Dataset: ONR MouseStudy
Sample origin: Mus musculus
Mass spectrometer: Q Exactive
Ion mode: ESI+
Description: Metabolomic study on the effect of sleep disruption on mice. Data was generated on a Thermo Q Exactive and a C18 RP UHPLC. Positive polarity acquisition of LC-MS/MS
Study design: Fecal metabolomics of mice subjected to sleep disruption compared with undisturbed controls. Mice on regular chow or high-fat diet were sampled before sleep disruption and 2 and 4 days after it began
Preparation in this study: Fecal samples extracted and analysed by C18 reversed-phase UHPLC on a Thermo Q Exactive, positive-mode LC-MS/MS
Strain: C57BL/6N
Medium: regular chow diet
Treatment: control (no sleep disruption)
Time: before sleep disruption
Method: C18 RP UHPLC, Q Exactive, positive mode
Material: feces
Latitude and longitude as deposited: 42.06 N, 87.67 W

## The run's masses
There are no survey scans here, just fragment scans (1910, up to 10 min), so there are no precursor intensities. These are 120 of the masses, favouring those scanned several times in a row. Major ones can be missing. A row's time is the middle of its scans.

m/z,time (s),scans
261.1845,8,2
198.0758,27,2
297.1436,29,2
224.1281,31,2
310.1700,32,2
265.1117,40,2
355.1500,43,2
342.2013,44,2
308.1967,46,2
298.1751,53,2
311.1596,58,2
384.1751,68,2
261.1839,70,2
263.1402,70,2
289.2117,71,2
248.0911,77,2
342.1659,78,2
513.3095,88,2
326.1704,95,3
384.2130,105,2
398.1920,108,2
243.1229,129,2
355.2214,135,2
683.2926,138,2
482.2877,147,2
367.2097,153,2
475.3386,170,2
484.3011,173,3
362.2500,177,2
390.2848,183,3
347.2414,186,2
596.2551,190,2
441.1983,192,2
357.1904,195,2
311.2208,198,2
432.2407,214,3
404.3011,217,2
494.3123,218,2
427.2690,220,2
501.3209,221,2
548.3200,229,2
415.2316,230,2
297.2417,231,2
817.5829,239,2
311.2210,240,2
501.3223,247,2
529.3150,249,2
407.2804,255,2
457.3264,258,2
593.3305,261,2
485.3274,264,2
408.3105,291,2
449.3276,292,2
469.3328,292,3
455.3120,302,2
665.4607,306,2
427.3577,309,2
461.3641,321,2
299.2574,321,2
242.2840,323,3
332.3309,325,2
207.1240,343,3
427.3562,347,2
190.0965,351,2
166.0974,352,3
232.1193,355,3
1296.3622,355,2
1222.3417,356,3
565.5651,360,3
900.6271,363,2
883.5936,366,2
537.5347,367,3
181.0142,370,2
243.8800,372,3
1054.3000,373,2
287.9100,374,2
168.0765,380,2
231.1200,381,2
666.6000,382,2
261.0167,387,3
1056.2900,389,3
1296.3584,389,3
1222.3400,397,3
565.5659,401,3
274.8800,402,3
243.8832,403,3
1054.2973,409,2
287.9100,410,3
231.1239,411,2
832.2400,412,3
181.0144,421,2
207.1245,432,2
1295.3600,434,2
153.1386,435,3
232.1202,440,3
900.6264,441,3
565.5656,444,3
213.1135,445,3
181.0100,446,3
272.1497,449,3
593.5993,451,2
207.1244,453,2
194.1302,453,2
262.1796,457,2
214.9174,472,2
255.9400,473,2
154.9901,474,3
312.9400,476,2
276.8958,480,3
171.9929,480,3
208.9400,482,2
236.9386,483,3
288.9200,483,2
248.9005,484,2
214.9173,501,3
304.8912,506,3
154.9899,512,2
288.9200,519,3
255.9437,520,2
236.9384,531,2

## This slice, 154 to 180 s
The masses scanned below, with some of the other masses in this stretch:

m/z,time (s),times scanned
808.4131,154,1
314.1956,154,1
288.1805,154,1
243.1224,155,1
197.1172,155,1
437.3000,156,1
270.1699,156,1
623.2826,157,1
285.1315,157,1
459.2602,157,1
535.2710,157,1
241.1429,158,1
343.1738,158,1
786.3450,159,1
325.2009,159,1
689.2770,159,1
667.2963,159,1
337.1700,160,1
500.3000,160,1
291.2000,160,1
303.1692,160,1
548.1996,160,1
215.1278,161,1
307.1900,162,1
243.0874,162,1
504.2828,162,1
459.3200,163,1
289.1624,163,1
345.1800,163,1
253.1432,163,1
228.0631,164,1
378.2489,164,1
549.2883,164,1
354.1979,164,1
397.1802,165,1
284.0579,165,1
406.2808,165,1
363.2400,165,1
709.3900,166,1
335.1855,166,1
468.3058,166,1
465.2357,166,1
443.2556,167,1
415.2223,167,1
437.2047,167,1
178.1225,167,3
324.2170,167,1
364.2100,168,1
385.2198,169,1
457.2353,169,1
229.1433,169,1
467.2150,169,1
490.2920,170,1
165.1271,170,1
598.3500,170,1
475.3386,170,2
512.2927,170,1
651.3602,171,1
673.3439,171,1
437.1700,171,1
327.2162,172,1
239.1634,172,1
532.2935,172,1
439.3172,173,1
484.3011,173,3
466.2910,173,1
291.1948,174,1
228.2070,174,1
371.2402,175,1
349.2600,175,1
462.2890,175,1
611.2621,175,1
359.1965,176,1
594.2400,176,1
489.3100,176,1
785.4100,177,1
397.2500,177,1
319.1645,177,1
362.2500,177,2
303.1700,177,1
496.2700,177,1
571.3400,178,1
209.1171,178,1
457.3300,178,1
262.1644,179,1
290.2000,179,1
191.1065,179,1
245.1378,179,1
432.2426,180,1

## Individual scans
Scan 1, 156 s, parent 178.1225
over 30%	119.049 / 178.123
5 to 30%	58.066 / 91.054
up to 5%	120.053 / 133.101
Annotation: The ion is C11H16NO+. Estimated probability 1.00. Class: Benzene and substituted derivatives.
Chance of each structure for C11H16NO [M]+: 0.34 (3-formylphenyl)methyl-trimethylazanium, C[N+](C)(C)Cc1cccc(C=O)c1 | 0.27 (2-formylphenyl)methyl-trimethylazanium, C[N+](C)(C)Cc1ccccc1C=O | 0.16 trimethyl(phenacyl)azanium, C[N+](C)(C)CC(=O)c1ccccc1 | 0.04 (4-formylphenyl)methyl-trimethylazanium, C[N+](C)(C)Cc1ccc(C=O)cc1 | 0.19 something else
Fragment ions: 58.066: C3H8N+ | 91.054: C7H7+ loss of C4H9NO | 119.049: C8H7O+ loss of C3H9N | 133.101: C10H13+ loss of CH3NO | 178.123: C11H16NO+ precursor

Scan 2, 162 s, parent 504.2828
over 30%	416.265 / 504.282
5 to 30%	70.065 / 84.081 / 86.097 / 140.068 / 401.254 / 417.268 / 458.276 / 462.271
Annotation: Precursor loses C2H2O to 462.271, CH2O2 to 458.276. Low-mass fragments fit 86.097 C5H12N+, 84.081 C5H10N+, 70.065 C4H8N+.

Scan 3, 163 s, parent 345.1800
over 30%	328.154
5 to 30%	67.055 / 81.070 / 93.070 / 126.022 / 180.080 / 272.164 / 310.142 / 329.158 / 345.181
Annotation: Ion formula probably C19H25N2O4+. This spectrum alone may not be enough to confirm it. Estimated probability 0.70.
Fragment ions: 67.055: C5H7+ | 81.070: C6H9+ | 93.070: C7H9+ | 180.080: C13H10N+ | 272.164: C17H22NO2+ loss of C2H3NO2 | 310.142: C19H20NO3+ loss of H2O + NH3 | 328.154: C19H22NO4+ loss of NH3 | 345.181: C19H25N2O4+ precursor

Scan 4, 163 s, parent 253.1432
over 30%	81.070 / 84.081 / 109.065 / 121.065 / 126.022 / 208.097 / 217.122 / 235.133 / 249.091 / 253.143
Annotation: Precursor loses H2O to 235.133, 2 H2O to 217.122. Low-mass fragments fit 84.081 C5H10N+, 81.070 C6H9+.

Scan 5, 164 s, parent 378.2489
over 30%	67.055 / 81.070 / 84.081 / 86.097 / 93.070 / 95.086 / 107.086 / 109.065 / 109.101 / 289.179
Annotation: Ion formula probably C18H36NO7+. Estimated probability 0.50.
Fragment ions: 67.055: C5H7+ | 81.070: C6H9+ | 93.070: C7H9+ | 95.086: C7H11+ | 107.086: C8H11+ | 109.065: C7H9O+ | 109.101: C8H13+ | 289.179: C18H25O3+

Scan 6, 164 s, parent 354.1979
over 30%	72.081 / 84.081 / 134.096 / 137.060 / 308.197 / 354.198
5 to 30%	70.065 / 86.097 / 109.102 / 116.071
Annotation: Low-mass fragments fit 134.096 C9H12N+, 116.071 C5H10NO2+, 109.102 C8H13+, 86.097 C5H12N+, 84.081 C5H10N+, 72.081 C4H10N+, 70.065 C4H8N+.

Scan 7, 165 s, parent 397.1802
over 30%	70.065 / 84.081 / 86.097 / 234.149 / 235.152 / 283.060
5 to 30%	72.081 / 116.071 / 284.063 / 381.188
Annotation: Ion formula probably C19H29N2O5S+. This scan alone may not settle the call. Estimated probability 0.75.
Fragment ions: 70.065: C4H8N+ | 72.081: C4H10N+ | 84.081: C5H10N+ | 86.097: C5H12N+ | 116.071: C5H10NO2+ | 234.149: C14H20NO2+

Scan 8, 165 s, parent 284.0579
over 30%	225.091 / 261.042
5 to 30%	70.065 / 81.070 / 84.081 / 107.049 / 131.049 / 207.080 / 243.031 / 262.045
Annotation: Probably not a sample metabolite as such: iron adduct ion, FeC11H18NO4+. Estimated probability 0.51.

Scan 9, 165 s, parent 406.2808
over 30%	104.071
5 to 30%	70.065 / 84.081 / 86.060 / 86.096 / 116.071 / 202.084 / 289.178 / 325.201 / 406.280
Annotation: Tentative formulas, best first: C20H40NO7+, score 0.82. Top candidate: [M+H]+ of C20H39NO7. Assuming C20H40NO7+: assigned ions: 325.201 C18H29O5+, 289.178 C18H25O3+, 116.071 C5H10NO2+, 104.071 C4H10NO2+, 86.096 C5H12N+, 86.060 C4H8NO+, 84.081 C5H10N+, 70.065 C4H8N+.

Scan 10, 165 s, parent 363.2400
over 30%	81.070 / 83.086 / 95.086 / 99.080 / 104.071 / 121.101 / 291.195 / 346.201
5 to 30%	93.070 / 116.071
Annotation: Low-mass fragments fit 116.071 C5H10NO2+, 104.071 C4H10NO2+, 95.086 C7H11+, 93.070 C7H9+, 83.086 C6H11+, 81.070 C6H9+. Tentative formulas, best first: C19H31N4O3+, score 0.09.

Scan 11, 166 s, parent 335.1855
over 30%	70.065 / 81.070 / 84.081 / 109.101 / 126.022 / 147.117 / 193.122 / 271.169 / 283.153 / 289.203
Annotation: Precursor loses CH2O2 + H2O to 271.169. Low-mass fragments fit 147.117 C11H15+, 109.101 C8H13+, 84.081 C5H10N+, 81.070 C6H9+, 70.065 C4H8N+. Tentative formulas, best first: C20H23N4O+, score 0.22.

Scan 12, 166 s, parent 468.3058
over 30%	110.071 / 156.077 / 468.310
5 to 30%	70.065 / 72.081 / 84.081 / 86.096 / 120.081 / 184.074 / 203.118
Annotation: Ion C24H42N3O6+, likely [M+H]+ of C24H41N3O6; structure open. Estimated probability 0.82. Class: Carboxylic acids and derivatives. This scan alone may not settle the call.
Fragment ions: 70.065: C4H8N+ | 72.081: C4H10N+ | 84.081: C5H10N+ | 86.096: C5H12N+ | 110.071: C5H8N3+ | 120.081: C8H10N+ | 156.077: C6H10N3O2+ | 203.118: C12H15N2O+ | 468.310: C24H42N3O6+ precursor

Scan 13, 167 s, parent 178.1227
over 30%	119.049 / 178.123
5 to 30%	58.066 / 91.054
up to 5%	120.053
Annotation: The ion is C11H16NO+. Estimated probability 1.00. Class: Benzene and substituted derivatives.
Chance of each structure for C11H16NO [M]+: 0.34 (3-formylphenyl)methyl-trimethylazanium, C[N+](C)(C)Cc1cccc(C=O)c1 | 0.27 (2-formylphenyl)methyl-trimethylazanium, C[N+](C)(C)Cc1ccccc1C=O | 0.16 trimethyl(phenacyl)azanium, C[N+](C)(C)CC(=O)c1ccccc1 | 0.04 (4-formylphenyl)methyl-trimethylazanium, C[N+](C)(C)Cc1ccc(C=O)cc1 | 0.19 something else
Fragment ions: 58.066: C3H8N+ | 91.054: C7H7+ loss of C4H9NO | 119.049: C8H7O+ loss of C3H9N | 178.123: C11H16NO+ precursor

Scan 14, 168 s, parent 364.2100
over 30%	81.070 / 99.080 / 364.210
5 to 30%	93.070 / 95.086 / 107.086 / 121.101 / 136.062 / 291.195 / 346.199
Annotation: Ion C18H31NNaO5+, likely [M+Na]+ of C18H31NO5; structure open. This scan alone may not settle the call. Estimated probability 0.92.
Fragment ions: 81.070: C6H9+ | 93.070: C7H9+ | 95.086: C7H11+ | 99.080: C6H11O+ | 107.086: C8H11+ | 136.062: C4H10NO4+ | 346.199: C18H29NNaO4+ loss of H2O | 364.210: C18H31NNaO5+ precursor

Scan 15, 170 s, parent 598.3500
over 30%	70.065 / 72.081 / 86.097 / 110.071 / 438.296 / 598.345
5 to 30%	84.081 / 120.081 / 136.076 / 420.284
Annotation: Low-mass fragments fit 120.081 C8H10N+, 86.097 C5H12N+, 84.081 C5H10N+, 72.081 C4H10N+, 70.065 C4H8N+.

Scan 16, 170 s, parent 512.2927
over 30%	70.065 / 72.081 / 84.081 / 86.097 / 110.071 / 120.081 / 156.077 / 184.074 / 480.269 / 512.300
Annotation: Precursor loses CH4O to 480.269. Low-mass fragments fit 120.081 C8H10N+, 86.097 C5H12N+, 84.081 C5H10N+, 72.081 C4H10N+, 70.065 C4H8N+.

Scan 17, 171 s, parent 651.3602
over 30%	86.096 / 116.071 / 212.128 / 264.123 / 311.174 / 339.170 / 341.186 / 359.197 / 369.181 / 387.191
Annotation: Ion formula probably C32H51N4O10+. Estimated probability 0.64.
Fragment ions: 86.096: C5H12N+ | 116.071: C5H10NO2+ | 212.128: C11H18NO3+ | 264.123: C14H18NO4+ | 311.174: C19H23N2O2+ | 339.170: C20H23N2O3+ | 341.186: C20H25N2O3+ | 359.197: C20H27N2O4+ | 369.181: C21H25N2O4+ | 387.191: C21H27N2O5+

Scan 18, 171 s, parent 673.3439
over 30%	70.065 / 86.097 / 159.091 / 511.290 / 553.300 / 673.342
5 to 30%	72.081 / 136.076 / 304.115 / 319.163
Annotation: Ion formula probably C32H50N4NaO10+. Estimated probability 0.71.
Fragment ions: 70.065: C4H8N+ | 72.081: C4H10N+ | 86.097: C5H12N+ | 136.076: C8H10NO+ | 159.091: C10H11N2+ | 511.290: C26H40N4NaO5+ | 673.342: C32H50N4NaO10+ precursor

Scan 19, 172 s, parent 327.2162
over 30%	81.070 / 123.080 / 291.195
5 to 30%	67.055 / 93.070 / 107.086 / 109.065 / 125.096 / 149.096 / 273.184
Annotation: Precursor loses 2 H2O to 291.195, 3 H2O to 273.184. Low-mass fragments fit 107.086 C8H11+, 93.070 C7H9+, 81.070 C6H9+, 67.055 C5H7+.

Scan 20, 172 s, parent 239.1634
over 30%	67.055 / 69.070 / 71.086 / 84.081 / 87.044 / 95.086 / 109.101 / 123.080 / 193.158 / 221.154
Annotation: Precursor loses H2O to 221.154, CH2O2 to 193.158. Low-mass fragments fit 109.101 C8H13+, 95.086 C7H11+, 87.044 C4H7O2+, 71.086 C5H11+, 69.070 C5H9+, 67.055 C5H7+.

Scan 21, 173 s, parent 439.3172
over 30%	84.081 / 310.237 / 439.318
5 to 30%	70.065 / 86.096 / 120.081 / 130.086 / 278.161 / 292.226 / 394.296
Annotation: Precursor loses CH3NO to 394.296. Low-mass fragments fit 120.081 C8H10N+, 86.096 C5H12N+, 84.081 C5H10N+, 70.065 C4H8N+. Tentative formulas, best first: C24H43N2O5+, score 0.33.

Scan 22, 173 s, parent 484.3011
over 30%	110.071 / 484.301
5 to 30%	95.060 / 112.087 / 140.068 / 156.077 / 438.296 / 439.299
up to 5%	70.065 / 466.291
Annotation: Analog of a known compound (CCCCCCCCCCCC(=O)NC(Cc1c[nH]cn1)C(=O)O); mass difference +146.0579, +C6H10O4. Formula C24H41N3O7, [M+H]+. The scaffold is a hypothesis.
Fragment ions: 95.060: C5H7N2+ | 110.071: C5H8N3+ | 112.087: C5H10N3+ | 156.077: C6H10N3O2+ | 438.296: C23H40N3O5+ loss of CH2O2 | 466.291: C24H40N3O6+ loss of H2O | 484.301: C24H42N3O7+ precursor

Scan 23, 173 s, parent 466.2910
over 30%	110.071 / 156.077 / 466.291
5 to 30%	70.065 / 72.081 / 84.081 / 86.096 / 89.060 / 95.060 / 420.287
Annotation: Comes out with scan 22, and the two masses fit one molecule, C24H41N3O7, as [M+H]+ there and [M+H-H2O]+ here. So this ion is probably C24H40N3O6+.
Fragment ions: 70.065: C4H8N+ | 72.081: C4H10N+ | 84.081: C5H10N+ | 86.096: C5H12N+ | 95.060: C5H7N2+ | 110.071: C5H8N3+ | 156.077: C6H10N3O2+ | 420.287: C23H38N3O4+ loss of CH2O2 | 466.291: C24H40N3O6+ precursor

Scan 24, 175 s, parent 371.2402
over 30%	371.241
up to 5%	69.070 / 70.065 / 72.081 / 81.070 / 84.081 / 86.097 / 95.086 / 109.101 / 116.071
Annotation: Low-mass fragments fit 116.071 C5H10NO2+, 109.101 C8H13+, 95.086 C7H11+, 86.097 C5H12N+, 84.081 C5H10N+, 81.070 C6H9+, 72.081 C4H10N+, 70.065 C4H8N+, 69.070 C5H9+.

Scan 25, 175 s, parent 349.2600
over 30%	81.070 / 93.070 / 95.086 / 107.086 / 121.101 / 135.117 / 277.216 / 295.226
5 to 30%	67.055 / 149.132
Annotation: Low-mass fragments fit 149.132 C11H17+, 135.117 C10H15+, 107.086 C8H11+, 95.086 C7H11+, 93.070 C7H9+, 81.070 C6H9+, 67.055 C5H7+. Tentative formulas, best first: C19H33N4O2+, score 0.19.

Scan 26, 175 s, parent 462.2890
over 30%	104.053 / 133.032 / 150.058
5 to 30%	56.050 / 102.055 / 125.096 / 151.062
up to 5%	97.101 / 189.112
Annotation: Ion formula probably C23H44NO6S+. Estimated probability 0.72.
Fragment ions: 56.050: C3H6N+ | 97.101: C7H13+ | 102.055: C4H8NO2+ | 104.053: C4H10NS+ | 125.096: C8H13O+ | 133.032: C5H9O2S+ | 150.058: C5H12NO2S+ | 189.112: C9H17O4+

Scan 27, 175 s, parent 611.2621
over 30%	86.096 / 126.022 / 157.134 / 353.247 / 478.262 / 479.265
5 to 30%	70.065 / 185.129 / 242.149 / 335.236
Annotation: Ion C26H47N2O10S2+, likely [M+NH4]+ of C26H43NO10S2; structure open. Estimated probability 0.94. Class: Steroids and steroid derivatives.
Chance of each structure for C26H43NO10S2 [M+NH4]+: 0.06 Taurocholenate sulfate, CC(C=CC(=O)NCCS(=O)(=O)O)C1CCC2C3C(O)CC4CC(OS(=O)(=O)O)CCC4(C)C3CC(O)C12C | 0.06 CC(CCC(=O)NCCS(=O)(=O)O)C1CCC2C3C(O)CC4CC(=O)CCC4(C)C3CC(OS(=O)(=O)O)C12C (in silico) | 0.05 CC(CCC(=O)NCCS(=O)(=O)O)C1CCC2C3C(OS(=O)(=O)O)CC4CC(=O)CCC4(C)C3CC(O)C12C (in silico) | 0.83 something else
Fragment ions: 70.065: C4H8N+ | 86.096: C5H12N+ | 126.022: C2H8NO3S+ | 157.134: C8H17N2O+ | 185.129: C9H17N2O2+

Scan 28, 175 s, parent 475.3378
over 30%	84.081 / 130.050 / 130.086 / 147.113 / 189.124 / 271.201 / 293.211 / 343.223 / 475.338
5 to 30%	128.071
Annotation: Ion formula probably C24H47N2O7+. Estimated probability 0.59.
Fragment ions: 84.081: C5H10N+ | 128.071: C6H10NO2+ | 130.050: C5H8NO3+ | 130.086: C6H12NO2+ | 147.113: C6H15N2O2+ | 189.124: C8H17N2O3+ | 271.201: C14H27N2O3+ | 343.223: C17H31N2O5+ | 475.338: C24H47N2O7+ precursor

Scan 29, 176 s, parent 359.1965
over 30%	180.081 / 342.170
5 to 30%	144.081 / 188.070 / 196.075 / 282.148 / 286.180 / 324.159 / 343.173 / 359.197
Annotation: Ion C20H27N2O4+, likely [M+H]+ of C20H26N2O4; structure open. Estimated probability 0.88.
Chance of each structure for C20H26N2O4 [M+H]+: 0.17 O=C(O)CCCCCCCC1NC(C(=O)O)Cc2c1[nH]c1ccccc21 (in silico) | 0.83 something else
Fragment ions: 144.081: C10H10N+ | 180.081: C13H10N+ | 188.070: C11H10NO2+ | 196.075: C13H10NO+ | 282.148: C18H20NO2+ loss of C2H7NO2 | 286.180: C18H24NO2+ loss of C2H3NO2 | 324.159: C20H22NO3+ loss of H2O + NH3 | 342.170: C20H24NO4+ loss of NH3 | 359.197: C20H27N2O4+ precursor

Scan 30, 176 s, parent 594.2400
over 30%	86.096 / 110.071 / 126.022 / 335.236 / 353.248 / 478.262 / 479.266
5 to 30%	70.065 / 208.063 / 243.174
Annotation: Appears at about the same time as scan 27, and together they fit one molecule, C26H43NO10S2, as [M+NH4]+ there and [M+H]+ here. The ion is then C26H44NO10S2+.
Chance of each structure for C26H43NO10S2 [M+H]+: 0.08 CC(CCC(=O)NCCS(=O)(=O)O)C1CCC2C3C(OS(=O)(=O)O)CC4CC(=O)CCC4(C)C3CC(O)C12C (in silico) | 0.07 CC(CCC(=O)NCCS(=O)(=O)O)C1CCC2C3C(O)C=C4CC(OS(=O)(=O)O)CCC4(C)C3CC(O)C12C | 0.06 CC(CCC(=O)NCCS(=O)(=O)O)C1CCC2C3C(O)CC4CC(=O)CCC4(C)C3CC(OS(=O)(=O)O)C12C (in silico) | 0.79 something else
Fragment ions: 70.065: C4H8N+ | 86.096: C5H12N+ | 126.022: C2H8NO3S+ | 208.063: C7H14NO4S+ | 243.174: C17H23O+ | 335.236: C24H31O+ | 353.248: C24H33O2+

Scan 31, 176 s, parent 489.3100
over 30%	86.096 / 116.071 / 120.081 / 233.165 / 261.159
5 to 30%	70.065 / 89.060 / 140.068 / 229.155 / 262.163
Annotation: Ion C26H41N4O5+, likely [M+H]+ of C26H40N4O5; structure open. Estimated probability 0.96. Class: Polypeptides.
Chance of each structure for C26H40N4O5 [M+H]+: 0.09 CCC(C)C(N)C(=O)NC(Cc1ccccc1)C(=O)NC(C(=O)N1CCCC1C(=O)O)C(C)CC (in silico) | 0.03 CCC(C)C(N)C(=O)NC(Cc1ccccc1)C(=O)NC(CC(C)C)C(=O)N1CCCC1C(=O)O (in silico) | 0.03 CCC(C)C(NC(=O)C(Cc1ccccc1)NC(=O)C(N)CC(C)C)C(=O)N1CCCC1C(=O)O (in silico) | 0.85 something else
Fragment ions: 70.065: C4H8N+ | 86.096: C5H12N+ | 116.071: C5H10NO2+ | 120.081: C8H10N+ | 229.155: C11H21N2O3+ | 233.165: C14H21N2O+ | 261.159: C15H21N2O2+

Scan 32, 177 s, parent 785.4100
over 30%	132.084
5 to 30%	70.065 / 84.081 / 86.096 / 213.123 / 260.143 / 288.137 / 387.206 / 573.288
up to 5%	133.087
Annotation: Low-mass fragments fit 86.096 C5H12N+, 84.081 C5H10N+, 70.065 C4H8N+.

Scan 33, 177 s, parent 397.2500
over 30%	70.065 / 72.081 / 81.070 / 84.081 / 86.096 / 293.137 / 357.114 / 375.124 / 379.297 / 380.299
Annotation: Low-mass fragments fit 86.096 C5H12N+, 84.081 C5H10N+, 81.070 C6H9+, 72.081 C4H10N+, 70.065 C4H8N+.

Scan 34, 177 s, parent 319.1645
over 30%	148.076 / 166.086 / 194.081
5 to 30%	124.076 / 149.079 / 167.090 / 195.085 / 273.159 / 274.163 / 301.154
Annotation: Ion C17H23N2O4+, likely [M+H]+ of C17H22N2O4; structure open. Estimated probability 0.96.
Fragment ions: 124.076: C7H10NO+ | 148.076: C9H10NO+ | 166.086: C9H12NO2+ | 194.081: C10H12NO3+ | 273.159: C16H21N2O2+ loss of CH2O2 | 301.154: C17H21N2O3+ loss of H2O

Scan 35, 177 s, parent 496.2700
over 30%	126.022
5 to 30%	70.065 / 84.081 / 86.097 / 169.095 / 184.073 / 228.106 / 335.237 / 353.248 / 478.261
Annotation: Level 3: C26H41NO6S | [M+H]+ | CC(CCC(=O)NCCS(=O)(=O)O)C1CCC2C3C=CC4CC(=O)CCC4(C)C3CC(O)C12C or isomer.
Fragment ions: 70.065: C4H8N+ | 86.097: C5H12N+ | 126.022: C2H8NO3S+ | 335.237: C24H31O+ | 353.248: C24H33O2+ | 478.261: C26H40NO5S+ loss of H2O

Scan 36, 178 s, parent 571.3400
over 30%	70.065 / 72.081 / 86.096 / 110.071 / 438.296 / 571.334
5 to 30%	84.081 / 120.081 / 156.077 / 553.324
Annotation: Low-mass fragments fit 120.081 C8H10N+, 86.096 C5H12N+, 84.081 C5H10N+, 72.081 C4H10N+, 70.065 C4H8N+.

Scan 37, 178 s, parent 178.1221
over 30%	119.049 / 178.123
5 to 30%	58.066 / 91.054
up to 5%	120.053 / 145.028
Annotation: The ion is C11H16NO+. Estimated probability 1.00. Class: Benzene and substituted derivatives.
Chance of each structure for C11H16NO [M]+: 0.34 (3-formylphenyl)methyl-trimethylazanium, C[N+](C)(C)Cc1cccc(C=O)c1 | 0.27 (2-formylphenyl)methyl-trimethylazanium, C[N+](C)(C)Cc1ccccc1C=O | 0.16 trimethyl(phenacyl)azanium, C[N+](C)(C)CC(=O)c1ccccc1 | 0.04 (4-formylphenyl)methyl-trimethylazanium, C[N+](C)(C)Cc1ccc(C=O)cc1 | 0.19 something else
Fragment ions: 58.066: C3H8N+ | 91.054: C7H7+ loss of C4H9NO | 119.049: C8H7O+ loss of C3H9N | 178.123: C11H16NO+ precursor

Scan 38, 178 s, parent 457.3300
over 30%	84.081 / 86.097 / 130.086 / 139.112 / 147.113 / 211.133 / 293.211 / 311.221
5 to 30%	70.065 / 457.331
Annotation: Ion formula probably C24H45N2O6+. Estimated probability 0.56.
Fragment ions: 70.065: C4H8N+ | 84.081: C5H10N+ | 86.097: C5H12N+ | 130.086: C6H12NO2+ | 139.112: C9H15O+ | 147.113: C6H15N2O2+ | 211.133: C12H19O3+ | 293.211: C18H29O3+ | 311.221: C18H31O4+ | 457.331: C24H45N2O6+ precursor

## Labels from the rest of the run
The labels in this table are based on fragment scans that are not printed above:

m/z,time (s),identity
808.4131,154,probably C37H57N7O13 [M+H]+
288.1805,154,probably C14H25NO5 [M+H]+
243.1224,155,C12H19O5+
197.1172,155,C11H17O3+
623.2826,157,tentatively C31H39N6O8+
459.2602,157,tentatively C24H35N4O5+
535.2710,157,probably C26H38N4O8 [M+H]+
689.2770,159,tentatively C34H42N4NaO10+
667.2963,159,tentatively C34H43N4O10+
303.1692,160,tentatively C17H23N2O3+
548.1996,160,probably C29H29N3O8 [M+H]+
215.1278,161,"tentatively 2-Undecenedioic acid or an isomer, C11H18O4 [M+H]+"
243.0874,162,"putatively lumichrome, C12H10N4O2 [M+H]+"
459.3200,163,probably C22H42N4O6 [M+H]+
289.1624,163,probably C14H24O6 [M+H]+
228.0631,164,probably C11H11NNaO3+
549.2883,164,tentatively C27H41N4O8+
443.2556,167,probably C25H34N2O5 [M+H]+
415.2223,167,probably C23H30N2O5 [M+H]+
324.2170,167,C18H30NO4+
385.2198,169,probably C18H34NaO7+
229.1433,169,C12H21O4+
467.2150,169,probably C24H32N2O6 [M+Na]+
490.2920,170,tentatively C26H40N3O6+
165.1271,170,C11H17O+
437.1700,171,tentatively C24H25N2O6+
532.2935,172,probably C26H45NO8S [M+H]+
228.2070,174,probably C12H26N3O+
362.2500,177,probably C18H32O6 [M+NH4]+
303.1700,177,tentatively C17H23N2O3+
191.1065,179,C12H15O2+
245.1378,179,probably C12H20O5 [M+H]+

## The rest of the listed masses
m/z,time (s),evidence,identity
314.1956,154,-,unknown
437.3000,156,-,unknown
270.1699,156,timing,probably [M+H-H2O]+ of the molecule that gives 288.1805 (C14H25NO5)
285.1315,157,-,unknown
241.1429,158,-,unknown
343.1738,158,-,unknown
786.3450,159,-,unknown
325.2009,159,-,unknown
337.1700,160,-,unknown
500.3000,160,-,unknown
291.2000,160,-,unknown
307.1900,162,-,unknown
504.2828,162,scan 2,unknown
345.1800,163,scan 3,tentatively C19H25N2O4+
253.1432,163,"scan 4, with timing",probably [M+H-2H2O]+ of the molecule that gives 289.1624 (C14H24O6)
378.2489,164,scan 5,tentatively C18H36NO7+
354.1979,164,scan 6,unknown
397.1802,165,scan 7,tentatively C19H29N2O5S+
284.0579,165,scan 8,probably an iron adduct ion
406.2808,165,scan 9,unknown
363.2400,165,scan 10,unknown
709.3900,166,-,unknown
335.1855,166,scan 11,unknown
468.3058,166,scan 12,probably C24H41N3O6 [M+H]+
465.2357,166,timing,probably [M+Na]+ of the molecule that gives 443.2556 (C25H34N2O5)
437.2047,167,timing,probably [M+Na]+ of the molecule that gives 415.2223 (C23H30N2O5)
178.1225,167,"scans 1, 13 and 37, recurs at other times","C11H16NO+ (perhaps background, or a peak's tail)"
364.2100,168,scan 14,probably C18H31NO5 [M+Na]+
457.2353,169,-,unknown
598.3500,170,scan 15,unknown
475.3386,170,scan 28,tentatively C24H47N2O7+
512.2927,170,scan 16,unknown
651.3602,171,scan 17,tentatively C32H51N4O10+
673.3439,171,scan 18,tentatively C32H50N4NaO10+
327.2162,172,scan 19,unknown
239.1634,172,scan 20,unknown
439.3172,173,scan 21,unknown
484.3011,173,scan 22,probably C24H41N3O7 [M+H]+
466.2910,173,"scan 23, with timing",probably [M+H-H2O]+ of the molecule that gives 484.3011 (C24H41N3O7)
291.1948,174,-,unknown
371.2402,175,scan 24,unknown
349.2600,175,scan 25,unknown
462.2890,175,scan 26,tentatively C23H44NO6S+
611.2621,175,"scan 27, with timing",probably [M+NH4]+ of the molecule that gives 594.2400 (C26H43NO10S2)
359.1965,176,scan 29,probably C20H26N2O4 [M+H]+
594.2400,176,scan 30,probably C26H43NO10S2 [M+H]+
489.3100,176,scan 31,probably C26H40N4O5 [M+H]+
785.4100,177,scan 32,unknown
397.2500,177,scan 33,unknown
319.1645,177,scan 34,probably C17H22N2O4 [M+H]+
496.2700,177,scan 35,"tentatively CC(CCC(=O)NCCS(=O)(=O)O)C1CCC2C3C=CC4CC(=O)CCC4(C)C3CC(O)C12C or an isomer, C26H41NO6S [M+H]+"
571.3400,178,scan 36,unknown
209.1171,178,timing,probably [M+H-2H2O]+ of the molecule that gives 245.1378 (C12H20O5)
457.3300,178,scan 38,tentatively C24H45N2O6+
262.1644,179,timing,probably [M+NH4]+ of the molecule that gives 245.1378 (C12H20O5)
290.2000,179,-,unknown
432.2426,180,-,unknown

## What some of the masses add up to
- At 154 s, 2 masses probably come from one molecule, C14H25NO5: 288.1805 [M+H]+ and 270.1699 [M+H-H2O]+.
- At 163 s, 2 masses probably come from one molecule, C14H24O6: 289.1624 [M+H]+ and 253.1432 [M+H-2H2O]+.
- At 167 s, 2 masses probably come from one molecule, C25H34N2O5: 443.2556 [M+H]+ and 465.2357 [M+Na]+.
- At 167 s, 2 masses probably come from one molecule, C23H30N2O5: 415.2223 [M+H]+ and 437.2047 [M+Na]+.
- At 173 s, 2 masses probably come from one molecule, C24H41N3O7: 484.3011 [M+H]+ and 466.2910 [M+H-H2O]+.
- At 176 s, 2 masses probably come from one molecule, C26H43NO10S2: 594.2400 [M+H]+ and 611.2621 [M+NH4]+.
- At 179 s, 3 masses probably come from one molecule, C12H20O5: 245.1378 [M+H]+, 262.1644 [M+NH4]+ and 209.1171 [M+H-2H2O]+.